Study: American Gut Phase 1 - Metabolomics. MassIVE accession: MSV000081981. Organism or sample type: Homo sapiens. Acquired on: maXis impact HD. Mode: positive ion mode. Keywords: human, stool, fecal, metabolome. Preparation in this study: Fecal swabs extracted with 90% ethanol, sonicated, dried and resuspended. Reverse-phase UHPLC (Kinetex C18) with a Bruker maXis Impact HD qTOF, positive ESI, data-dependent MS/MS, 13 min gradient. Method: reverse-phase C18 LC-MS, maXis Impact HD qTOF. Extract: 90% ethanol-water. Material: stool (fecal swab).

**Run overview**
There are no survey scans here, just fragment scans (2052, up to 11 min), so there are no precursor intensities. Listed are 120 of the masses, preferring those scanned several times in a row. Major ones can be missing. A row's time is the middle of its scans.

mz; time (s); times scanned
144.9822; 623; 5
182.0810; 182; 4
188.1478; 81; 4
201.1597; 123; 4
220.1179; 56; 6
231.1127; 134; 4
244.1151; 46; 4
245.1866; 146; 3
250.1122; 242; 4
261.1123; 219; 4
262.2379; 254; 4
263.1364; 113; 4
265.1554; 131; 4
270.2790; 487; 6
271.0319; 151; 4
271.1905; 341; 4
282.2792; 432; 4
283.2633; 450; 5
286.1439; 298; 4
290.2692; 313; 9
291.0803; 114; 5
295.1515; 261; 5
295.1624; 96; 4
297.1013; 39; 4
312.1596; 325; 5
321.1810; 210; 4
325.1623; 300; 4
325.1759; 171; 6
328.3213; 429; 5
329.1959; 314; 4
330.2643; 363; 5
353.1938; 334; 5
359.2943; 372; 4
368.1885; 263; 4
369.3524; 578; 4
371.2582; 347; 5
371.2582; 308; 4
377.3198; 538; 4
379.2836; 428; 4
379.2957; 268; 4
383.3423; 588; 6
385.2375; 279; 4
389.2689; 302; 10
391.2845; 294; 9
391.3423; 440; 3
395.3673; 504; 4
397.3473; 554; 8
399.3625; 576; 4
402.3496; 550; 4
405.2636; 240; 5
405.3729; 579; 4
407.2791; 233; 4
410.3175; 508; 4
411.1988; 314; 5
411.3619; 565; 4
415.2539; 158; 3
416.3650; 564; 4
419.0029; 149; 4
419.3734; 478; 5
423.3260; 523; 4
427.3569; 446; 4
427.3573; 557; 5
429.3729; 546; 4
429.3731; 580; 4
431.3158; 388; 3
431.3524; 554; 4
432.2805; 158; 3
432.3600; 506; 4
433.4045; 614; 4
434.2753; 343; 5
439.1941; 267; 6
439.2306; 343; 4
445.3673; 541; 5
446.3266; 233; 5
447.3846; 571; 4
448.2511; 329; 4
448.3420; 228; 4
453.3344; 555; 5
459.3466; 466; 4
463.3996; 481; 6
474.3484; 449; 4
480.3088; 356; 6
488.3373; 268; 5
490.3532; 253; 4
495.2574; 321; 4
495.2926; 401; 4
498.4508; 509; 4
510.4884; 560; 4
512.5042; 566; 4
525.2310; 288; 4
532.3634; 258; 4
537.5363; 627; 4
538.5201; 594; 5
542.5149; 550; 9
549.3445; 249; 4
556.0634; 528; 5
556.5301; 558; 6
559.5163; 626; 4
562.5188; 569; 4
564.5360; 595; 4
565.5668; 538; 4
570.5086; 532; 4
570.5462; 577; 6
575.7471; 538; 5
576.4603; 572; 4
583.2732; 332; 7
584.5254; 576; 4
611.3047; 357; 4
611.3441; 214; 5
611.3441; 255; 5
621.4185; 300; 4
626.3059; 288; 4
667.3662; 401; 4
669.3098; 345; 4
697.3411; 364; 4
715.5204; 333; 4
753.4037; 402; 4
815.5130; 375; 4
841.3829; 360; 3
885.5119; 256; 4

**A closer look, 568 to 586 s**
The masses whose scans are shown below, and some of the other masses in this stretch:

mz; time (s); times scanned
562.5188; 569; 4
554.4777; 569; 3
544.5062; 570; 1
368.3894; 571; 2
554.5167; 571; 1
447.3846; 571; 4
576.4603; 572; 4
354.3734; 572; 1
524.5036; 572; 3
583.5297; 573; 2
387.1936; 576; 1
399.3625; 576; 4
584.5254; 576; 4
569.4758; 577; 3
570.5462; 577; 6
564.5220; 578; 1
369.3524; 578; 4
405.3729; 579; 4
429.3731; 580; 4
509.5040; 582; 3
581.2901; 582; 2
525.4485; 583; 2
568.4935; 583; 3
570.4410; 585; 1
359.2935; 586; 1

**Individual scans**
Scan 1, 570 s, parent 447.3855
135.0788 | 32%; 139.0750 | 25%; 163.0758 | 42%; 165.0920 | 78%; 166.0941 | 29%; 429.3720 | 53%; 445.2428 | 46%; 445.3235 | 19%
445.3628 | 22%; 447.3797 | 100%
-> By mass alone: 139.0750 C8H11O2+.

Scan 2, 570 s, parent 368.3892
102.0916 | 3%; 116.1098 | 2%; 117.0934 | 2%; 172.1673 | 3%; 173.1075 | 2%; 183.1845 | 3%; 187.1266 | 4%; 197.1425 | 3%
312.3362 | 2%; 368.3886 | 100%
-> Composition C24H50NO+; not identified further. A better scan would help confirm this.

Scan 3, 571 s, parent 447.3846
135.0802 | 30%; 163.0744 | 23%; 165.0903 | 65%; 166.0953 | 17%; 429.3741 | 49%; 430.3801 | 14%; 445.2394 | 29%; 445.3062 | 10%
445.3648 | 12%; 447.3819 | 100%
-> Composition C29H51O3+; not identified further. A better scan would help confirm this.

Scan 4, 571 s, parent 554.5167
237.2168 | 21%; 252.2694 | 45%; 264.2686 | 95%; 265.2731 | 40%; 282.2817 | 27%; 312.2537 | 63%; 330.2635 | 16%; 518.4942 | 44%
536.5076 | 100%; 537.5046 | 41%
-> Composition C34H68NO4+; not identified further. A better scan would help confirm this.

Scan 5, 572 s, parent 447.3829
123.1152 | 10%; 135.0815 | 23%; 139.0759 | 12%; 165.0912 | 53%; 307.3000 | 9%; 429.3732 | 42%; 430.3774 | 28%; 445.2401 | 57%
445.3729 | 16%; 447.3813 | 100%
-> Likely formula C29H50O3 ([M+H]+, ion C29H51O3+).

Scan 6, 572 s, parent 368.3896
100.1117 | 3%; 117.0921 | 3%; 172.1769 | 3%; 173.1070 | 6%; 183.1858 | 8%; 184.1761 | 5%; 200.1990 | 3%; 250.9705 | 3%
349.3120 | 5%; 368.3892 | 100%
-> Best ion formula, uncertain: C24H50NO+. A better scan would help confirm this.

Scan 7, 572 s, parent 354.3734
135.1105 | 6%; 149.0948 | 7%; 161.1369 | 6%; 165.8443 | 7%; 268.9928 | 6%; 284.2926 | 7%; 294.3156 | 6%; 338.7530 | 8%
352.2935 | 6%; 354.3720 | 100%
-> Best ion formula, uncertain: C23H48NO+. A better scan would help confirm this.

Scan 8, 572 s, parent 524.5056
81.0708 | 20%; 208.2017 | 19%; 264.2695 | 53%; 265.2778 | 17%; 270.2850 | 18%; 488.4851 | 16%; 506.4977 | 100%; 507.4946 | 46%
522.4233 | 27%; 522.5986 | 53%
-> Composition C33H66NO3+; not identified further. A better scan would help confirm this.

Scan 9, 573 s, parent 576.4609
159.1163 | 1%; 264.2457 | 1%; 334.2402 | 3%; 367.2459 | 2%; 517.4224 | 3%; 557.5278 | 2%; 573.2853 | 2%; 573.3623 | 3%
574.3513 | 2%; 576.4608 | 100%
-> Best ion formula, uncertain: C33H63NNaO5+. This ion alone may not settle the call.

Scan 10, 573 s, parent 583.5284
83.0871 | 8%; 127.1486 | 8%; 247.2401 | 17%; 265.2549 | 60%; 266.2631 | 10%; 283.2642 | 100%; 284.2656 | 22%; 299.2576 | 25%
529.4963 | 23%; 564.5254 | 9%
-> Composition C36H71O5+; not identified further. A better scan would help confirm this.

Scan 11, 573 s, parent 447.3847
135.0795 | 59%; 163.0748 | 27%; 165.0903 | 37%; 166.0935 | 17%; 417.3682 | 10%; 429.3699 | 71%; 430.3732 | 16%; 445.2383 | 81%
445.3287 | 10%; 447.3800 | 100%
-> Best ion formula, uncertain: C29H51O3+. (p = 0.68).
Structure candidates for C29H50O3 [M+H]+, most likely first: Tocopherylquinone, CC1=C(C)C(=O)C(CCC(C)(O)CCCC(C)CCCC(C)CCCC(C)C)=C(C)C1=O 0.47 | none of these 0.53

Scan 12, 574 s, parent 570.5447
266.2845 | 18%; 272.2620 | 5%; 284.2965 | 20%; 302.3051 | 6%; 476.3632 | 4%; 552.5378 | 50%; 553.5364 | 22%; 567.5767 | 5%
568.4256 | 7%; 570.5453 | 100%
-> Best ion formula, uncertain: C35H72NO4+.

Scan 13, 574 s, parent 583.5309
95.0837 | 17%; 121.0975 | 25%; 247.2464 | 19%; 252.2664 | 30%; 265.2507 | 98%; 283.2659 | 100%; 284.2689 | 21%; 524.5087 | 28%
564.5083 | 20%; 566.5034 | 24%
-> Composition C36H71O5+; not identified further. A better scan would help confirm this.

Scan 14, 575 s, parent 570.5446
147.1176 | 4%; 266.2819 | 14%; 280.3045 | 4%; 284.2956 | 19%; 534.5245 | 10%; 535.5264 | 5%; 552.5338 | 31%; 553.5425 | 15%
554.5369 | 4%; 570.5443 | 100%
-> A weak lead: Cer 35:0;O3, C35H71NO4, [M+H]+. A better scan would help confirm this. (p = 0.69)

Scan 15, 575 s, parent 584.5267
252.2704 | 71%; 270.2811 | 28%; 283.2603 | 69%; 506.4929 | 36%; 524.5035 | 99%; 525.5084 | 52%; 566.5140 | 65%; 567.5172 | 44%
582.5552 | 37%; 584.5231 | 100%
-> Composition C35H70NO5+; not identified further. A better scan would help confirm this.

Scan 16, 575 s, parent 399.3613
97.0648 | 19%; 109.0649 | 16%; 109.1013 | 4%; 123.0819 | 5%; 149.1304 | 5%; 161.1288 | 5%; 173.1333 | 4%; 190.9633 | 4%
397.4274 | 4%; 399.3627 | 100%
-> Composition C28H47O+; not identified further. A better scan would help confirm this.

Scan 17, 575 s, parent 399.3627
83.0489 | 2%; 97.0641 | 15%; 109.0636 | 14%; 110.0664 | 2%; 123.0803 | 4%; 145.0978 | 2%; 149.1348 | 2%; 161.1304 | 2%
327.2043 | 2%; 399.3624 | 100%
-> Fragments: 123.0803 C8H11O+, 109.0636 C7H9O+, 97.0641 C6H9O+. Likely formula C28H46O ([M+H]+, ion C28H47O+). (p = 0.82). Class: Steroids and steroid derivatives.
Structure candidates for C28H46O [M+H]+, most likely first: CCC(C)CCCC(C)C1CCC2C3CCC4=CC(=O)CCC4(C)C3CCC12C 0.21 | campest-4-en-3-one, CC(C)C(C)CCC(C)C1CCC2C3CCC4=CC(=O)CCC4(C)C3CCC12C 0.13 | CC(C)CCCC(C)C1CCC2C3C(C)CC4=CC(=O)CCC4(C)C3CCC12C 0.06 | CCC(CCCC(C)C)C1CCC2C3CCC4=CC(=O)CCC4(C)C3CCC12C 0.04 | none of these 0.56

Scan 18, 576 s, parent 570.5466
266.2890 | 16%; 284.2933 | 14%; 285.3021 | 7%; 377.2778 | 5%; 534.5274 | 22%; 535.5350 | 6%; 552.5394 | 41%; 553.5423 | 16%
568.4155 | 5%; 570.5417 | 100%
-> Composition C35H72NO4+; not identified further.

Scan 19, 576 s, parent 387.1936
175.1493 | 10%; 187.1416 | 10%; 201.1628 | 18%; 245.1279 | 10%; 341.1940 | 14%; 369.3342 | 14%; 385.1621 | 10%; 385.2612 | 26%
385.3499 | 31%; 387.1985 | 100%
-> No confident match or formula.

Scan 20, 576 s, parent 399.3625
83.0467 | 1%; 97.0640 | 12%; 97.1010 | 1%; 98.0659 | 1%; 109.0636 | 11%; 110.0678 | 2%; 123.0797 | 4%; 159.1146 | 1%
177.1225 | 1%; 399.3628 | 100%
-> Likely formula C28H46O ([M+H]+, ion C28H47O+). (p = 0.84). Class: Steroids and steroid derivatives. A better scan would help confirm this.
Structure candidates for C28H46O [M+H]+, most likely first: CCC(C)CCCC(C)C1CCC2C3CCC4=CC(=O)CCC4(C)C3CCC12C 0.29 | campest-4-en-3-one, CC(C)C(C)CCC(C)C1CCC2C3CCC4=CC(=O)CCC4(C)C3CCC12C 0.13 | CC(C)CCCC(C)C1CCC2C3C(C)CC4=CC(=O)CCC4(C)C3CCC12C 0.05 | CCC(CCCC(C)C)C1CCC2C3CCC4=CC(=O)CCC4(C)C3CCC12C 0.03 | none of these 0.50

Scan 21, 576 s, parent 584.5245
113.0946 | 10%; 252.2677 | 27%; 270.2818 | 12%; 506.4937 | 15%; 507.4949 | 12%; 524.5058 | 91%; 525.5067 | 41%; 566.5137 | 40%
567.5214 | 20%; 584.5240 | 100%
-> Composition C35H70NO5+; not identified further. A better scan would help confirm this.

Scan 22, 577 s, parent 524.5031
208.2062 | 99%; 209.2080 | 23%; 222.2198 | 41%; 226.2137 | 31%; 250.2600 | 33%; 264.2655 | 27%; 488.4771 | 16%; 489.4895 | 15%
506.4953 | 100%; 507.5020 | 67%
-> Composition C33H66NO3+; not identified further.

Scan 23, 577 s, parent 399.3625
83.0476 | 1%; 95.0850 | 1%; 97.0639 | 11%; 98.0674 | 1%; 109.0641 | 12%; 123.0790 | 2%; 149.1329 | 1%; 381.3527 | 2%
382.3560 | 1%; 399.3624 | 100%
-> [M+H]+ of C28H46O; best candidate, uncertain: campest-4-en-3-one, CC(C)C(C)CCC(C)C1CCC2C3CCC4=CC(=O)CCC4(C)C3CCC12C. (p = 0.67). Class: Steroids and steroid derivatives.
Structure candidates for C28H46O [M+H]+, most likely first: campest-4-en-3-one, CC(C)C(C)CCC(C)C1CCC2C3CCC4=CC(=O)CCC4(C)C3CCC12C 0.67 | CCC(C)CCCC(C)C1CCC2C3CCC4=CC(=O)CCC4(C)C3CCC12C 0.03 | none of these 0.30

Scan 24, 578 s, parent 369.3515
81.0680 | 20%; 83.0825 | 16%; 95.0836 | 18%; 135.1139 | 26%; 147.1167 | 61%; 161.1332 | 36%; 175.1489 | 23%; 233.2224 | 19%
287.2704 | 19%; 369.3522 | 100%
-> [M+H-H2O]+ of C27H46O; a weak lead is Cholesterol, CC(C)CCCC(C)C1CCC2C3CC=C4CC(O)CCC4(C)C3CCC12C or something close to it.

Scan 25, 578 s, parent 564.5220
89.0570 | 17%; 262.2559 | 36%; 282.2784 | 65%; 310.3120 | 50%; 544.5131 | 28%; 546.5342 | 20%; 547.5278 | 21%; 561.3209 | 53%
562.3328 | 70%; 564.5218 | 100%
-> Neutral losses: HF to 544.5131.

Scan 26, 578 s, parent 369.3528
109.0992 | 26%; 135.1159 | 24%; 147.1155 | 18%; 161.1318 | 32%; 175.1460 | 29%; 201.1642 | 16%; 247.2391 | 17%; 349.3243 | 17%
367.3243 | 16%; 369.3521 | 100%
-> Best ion formula, uncertain: C27H45+.

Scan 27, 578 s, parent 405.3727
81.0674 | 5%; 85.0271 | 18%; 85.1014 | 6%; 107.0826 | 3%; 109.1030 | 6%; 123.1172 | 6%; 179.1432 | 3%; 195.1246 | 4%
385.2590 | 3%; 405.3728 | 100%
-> Best ion formula, uncertain: C27H49O2+.

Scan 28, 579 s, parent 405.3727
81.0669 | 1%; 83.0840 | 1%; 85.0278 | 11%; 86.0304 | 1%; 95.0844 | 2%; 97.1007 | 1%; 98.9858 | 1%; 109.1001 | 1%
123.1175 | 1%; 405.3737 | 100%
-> Assigned product ions: 97.1007 C7H13+, 95.0844 C7H11+, 85.0278 C4H5O2+. Likely formula C27H48O2 ([M+H]+, ion C27H49O2+). (p = 0.77).
Structure candidates for C27H48O2 [M+H]+, most likely first: 2-[(Z)-henicos-12-enyl]-6-methyl-2,3-dihydropyran-4-one, CCCCCCCCC=CCCCCCCCCCCCC1CC(=O)C=C(C)O1 0.14 | 2-[(E)-henicos-2-enyl]-6-methyl-2,3-dihydropyran-4-one, CCCCCCCCCCCCCCCCCCC=CCC1CC(=O)C=C(C)O1 0.06 | 2-henicos-1-enyl-6-methyl-2,3-dihydropyran-4-one, CCCCCCCCCCCCCCCCCCCC=CC1CC(=O)C=C(C)O1 0.03 | none of these 0.77

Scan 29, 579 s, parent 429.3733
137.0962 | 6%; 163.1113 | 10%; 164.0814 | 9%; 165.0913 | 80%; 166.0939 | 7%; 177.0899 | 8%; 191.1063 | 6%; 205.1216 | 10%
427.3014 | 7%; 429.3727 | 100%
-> Composition C29H49O2+; not identified further. A better scan would help confirm this. (p = 0.96)

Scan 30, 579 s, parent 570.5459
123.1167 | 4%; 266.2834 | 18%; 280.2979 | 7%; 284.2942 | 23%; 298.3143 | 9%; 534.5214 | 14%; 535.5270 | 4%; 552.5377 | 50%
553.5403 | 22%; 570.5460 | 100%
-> Composition C35H72NO4+; not identified further. A better scan would help confirm this. (p = 0.96)

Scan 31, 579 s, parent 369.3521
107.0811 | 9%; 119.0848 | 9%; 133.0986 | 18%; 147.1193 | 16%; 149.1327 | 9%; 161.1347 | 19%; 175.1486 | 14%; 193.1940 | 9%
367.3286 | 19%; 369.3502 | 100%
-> Assigned product ions: 193.1940 C14H25+, 119.0848 C9H11+. Best ion formula, uncertain: C27H45+.

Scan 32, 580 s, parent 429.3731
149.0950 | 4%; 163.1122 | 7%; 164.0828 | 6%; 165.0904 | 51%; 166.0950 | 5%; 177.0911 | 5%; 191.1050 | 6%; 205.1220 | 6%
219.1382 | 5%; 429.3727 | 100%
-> Assigned ions: 219.1382 C14H19O2+, 205.1220 C13H17O2+, 177.0911 C11H13O2+, 165.0904 C10H13O2+, 163.1122 C11H15O+, 149.0950 C10H13O+. Likely formula C29H48O2 ([M+H]+, ion C29H49O2+). (p = 0.73) Class: Prenol lipids.

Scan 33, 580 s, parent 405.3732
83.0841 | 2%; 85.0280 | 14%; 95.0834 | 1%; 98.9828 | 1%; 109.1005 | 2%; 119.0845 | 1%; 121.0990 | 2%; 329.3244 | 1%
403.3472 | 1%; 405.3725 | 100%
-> Fragments: 109.1005 C8H13+, 85.0280 C4H5O2+. Likely formula C27H48O2 ([M+H]+, ion C27H49O2+). (p = 0.77).
Structure candidates for C27H48O2 [M+H]+, most likely first: 2-[(Z)-henicos-12-enyl]-6-methyl-2,3-dihydropyran-4-one, CCCCCCCCC=CCCCCCCCCCCCC1CC(=O)C=C(C)O1 0.15 | 2-henicos-20-en-10-yl-6-methyl-2,3-dihydropyran-4-one, C=CCCCCCCCCCC(CCCCCCCCC)C1CC(=O)C=C(C)O1 0.09 | 2-[(E)-henicos-2-enyl]-6-methyl-2,3-dihydropyran-4-one, CCCCCCCCCCCCCCCCCCC=CCC1CC(=O)C=C(C)O1 0.05 | 2-henicos-1-enyl-6-methyl-2,3-dihydropyran-4-one, CCCCCCCCCCCCCCCCCCCC=CC1CC(=O)C=C(C)O1 0.05 | none of these 0.66

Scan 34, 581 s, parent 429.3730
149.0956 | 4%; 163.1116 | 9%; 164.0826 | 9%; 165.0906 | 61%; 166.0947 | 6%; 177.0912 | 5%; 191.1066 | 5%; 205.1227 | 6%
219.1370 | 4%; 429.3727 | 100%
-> Assigned ions: 165.0906 C10H13O2+, 163.1116 C11H15O+. Likely formula C29H48O2 ([M+H]+, ion C29H49O2+). (p = 0.74) Class: Prenol lipids.

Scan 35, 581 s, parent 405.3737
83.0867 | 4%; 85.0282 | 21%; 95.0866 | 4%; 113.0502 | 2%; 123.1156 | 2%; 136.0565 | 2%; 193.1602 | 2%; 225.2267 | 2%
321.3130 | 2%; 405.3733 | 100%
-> Likely formula C27H48O2 ([M+H]+, ion C27H49O2+). A better scan would help confirm this. (p = 0.72).
Structure candidates for C27H48O2 [M+H]+, most likely first: 2-[(Z)-henicos-12-enyl]-6-methyl-2,3-dihydropyran-4-one, CCCCCCCCC=CCCCCCCCCCCCC1CC(=O)C=C(C)O1 0.12 | 2-henicos-20-en-10-yl-6-methyl-2,3-dihydropyran-4-one, C=CCCCCCCCCCC(CCCCCCCCC)C1CC(=O)C=C(C)O1 0.07 | 2-[(E)-henicos-2-enyl]-6-methyl-2,3-dihydropyran-4-one, CCCCCCCCCCCCCCCCCCC=CCC1CC(=O)C=C(C)O1 0.04 | 2-henicos-1-enyl-6-methyl-2,3-dihydropyran-4-one, CCCCCCCCCCCCCCCCCCCC=CC1CC(=O)C=C(C)O1 0.04 | none of these 0.73

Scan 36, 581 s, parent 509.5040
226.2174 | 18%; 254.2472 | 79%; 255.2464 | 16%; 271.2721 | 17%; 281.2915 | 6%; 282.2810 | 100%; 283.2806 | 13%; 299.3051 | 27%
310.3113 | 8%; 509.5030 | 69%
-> Best ion formula, uncertain: C32H65N2O2+. A better scan would help confirm this.

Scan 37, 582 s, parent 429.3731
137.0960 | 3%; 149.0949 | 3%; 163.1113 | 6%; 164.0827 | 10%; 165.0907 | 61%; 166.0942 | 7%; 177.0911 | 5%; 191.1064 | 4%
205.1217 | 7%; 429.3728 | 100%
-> Likely formula C29H48O2 ([M+H]+, ion C29H49O2+). (p = 0.73) Class: Prenol lipids.

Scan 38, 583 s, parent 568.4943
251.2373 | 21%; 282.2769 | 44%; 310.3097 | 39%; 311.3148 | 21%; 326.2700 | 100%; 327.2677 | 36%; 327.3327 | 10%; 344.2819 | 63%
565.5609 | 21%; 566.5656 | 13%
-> Best ion formula, uncertain: C34H66NO5+. A better scan would help confirm this.

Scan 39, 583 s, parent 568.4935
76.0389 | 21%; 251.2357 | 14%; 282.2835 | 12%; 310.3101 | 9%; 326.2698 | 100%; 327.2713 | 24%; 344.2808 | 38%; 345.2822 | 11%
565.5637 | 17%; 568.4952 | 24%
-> Composition C34H66NO5+; not identified further. A better scan would help confirm this.

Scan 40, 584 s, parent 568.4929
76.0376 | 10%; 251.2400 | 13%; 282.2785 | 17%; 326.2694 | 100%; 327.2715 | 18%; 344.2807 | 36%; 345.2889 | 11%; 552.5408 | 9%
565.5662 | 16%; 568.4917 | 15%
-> Composition C34H66NO5+; not identified further. A better scan would help confirm this.

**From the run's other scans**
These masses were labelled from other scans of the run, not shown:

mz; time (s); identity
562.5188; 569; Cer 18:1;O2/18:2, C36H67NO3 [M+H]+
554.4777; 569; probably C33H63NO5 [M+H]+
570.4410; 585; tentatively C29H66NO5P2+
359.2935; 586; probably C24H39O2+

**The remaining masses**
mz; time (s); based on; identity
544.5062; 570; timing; probably [M+H-H2O]+ of the molecule that gives 562.5188 (Cer 18:1;O2/18:2)
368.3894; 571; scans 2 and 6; probably C24H50NO+
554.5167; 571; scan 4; probably C34H68NO4+
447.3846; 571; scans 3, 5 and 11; probably C29H50O3 [M+H]+
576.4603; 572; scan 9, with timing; probably [M+Na]+ of the molecule that gives 554.4777 (C33H63NO5)
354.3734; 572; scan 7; tentatively C23H48NO+
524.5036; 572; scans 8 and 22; probably C33H66NO3+
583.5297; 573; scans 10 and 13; probably C36H71O5+
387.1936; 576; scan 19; unknown
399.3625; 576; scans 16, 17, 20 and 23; tentatively campest-4-en-3-one, C28H46O [M+H]+
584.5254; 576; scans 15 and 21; probably C35H70NO5+
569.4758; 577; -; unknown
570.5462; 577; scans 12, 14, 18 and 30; tentatively Cer 35:0;O3, C35H71NO4 [M+H]+
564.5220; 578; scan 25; unknown
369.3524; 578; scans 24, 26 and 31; tentatively Cholesterol or an isomer, C27H46O [M+H-H2O]+
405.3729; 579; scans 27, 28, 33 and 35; probably C27H48O2 [M+H]+
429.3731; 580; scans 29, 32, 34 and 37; probably C29H48O2 [M+H]+
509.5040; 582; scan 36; tentatively C32H65N2O2+
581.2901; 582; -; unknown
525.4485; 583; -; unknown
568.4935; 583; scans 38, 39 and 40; tentatively C34H66NO5+

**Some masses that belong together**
- At 569 s, 2 masses probably come from one molecule, Cer 18:1;O2/18:2 (C36H67NO3): 562.5188 [M+H]+ and 544.5062 [M+H-H2O]+.
- At 569 s, 2 masses probably come from one molecule, C33H63NO5: 554.4777 [M+H]+ and 576.4603 [M+Na]+.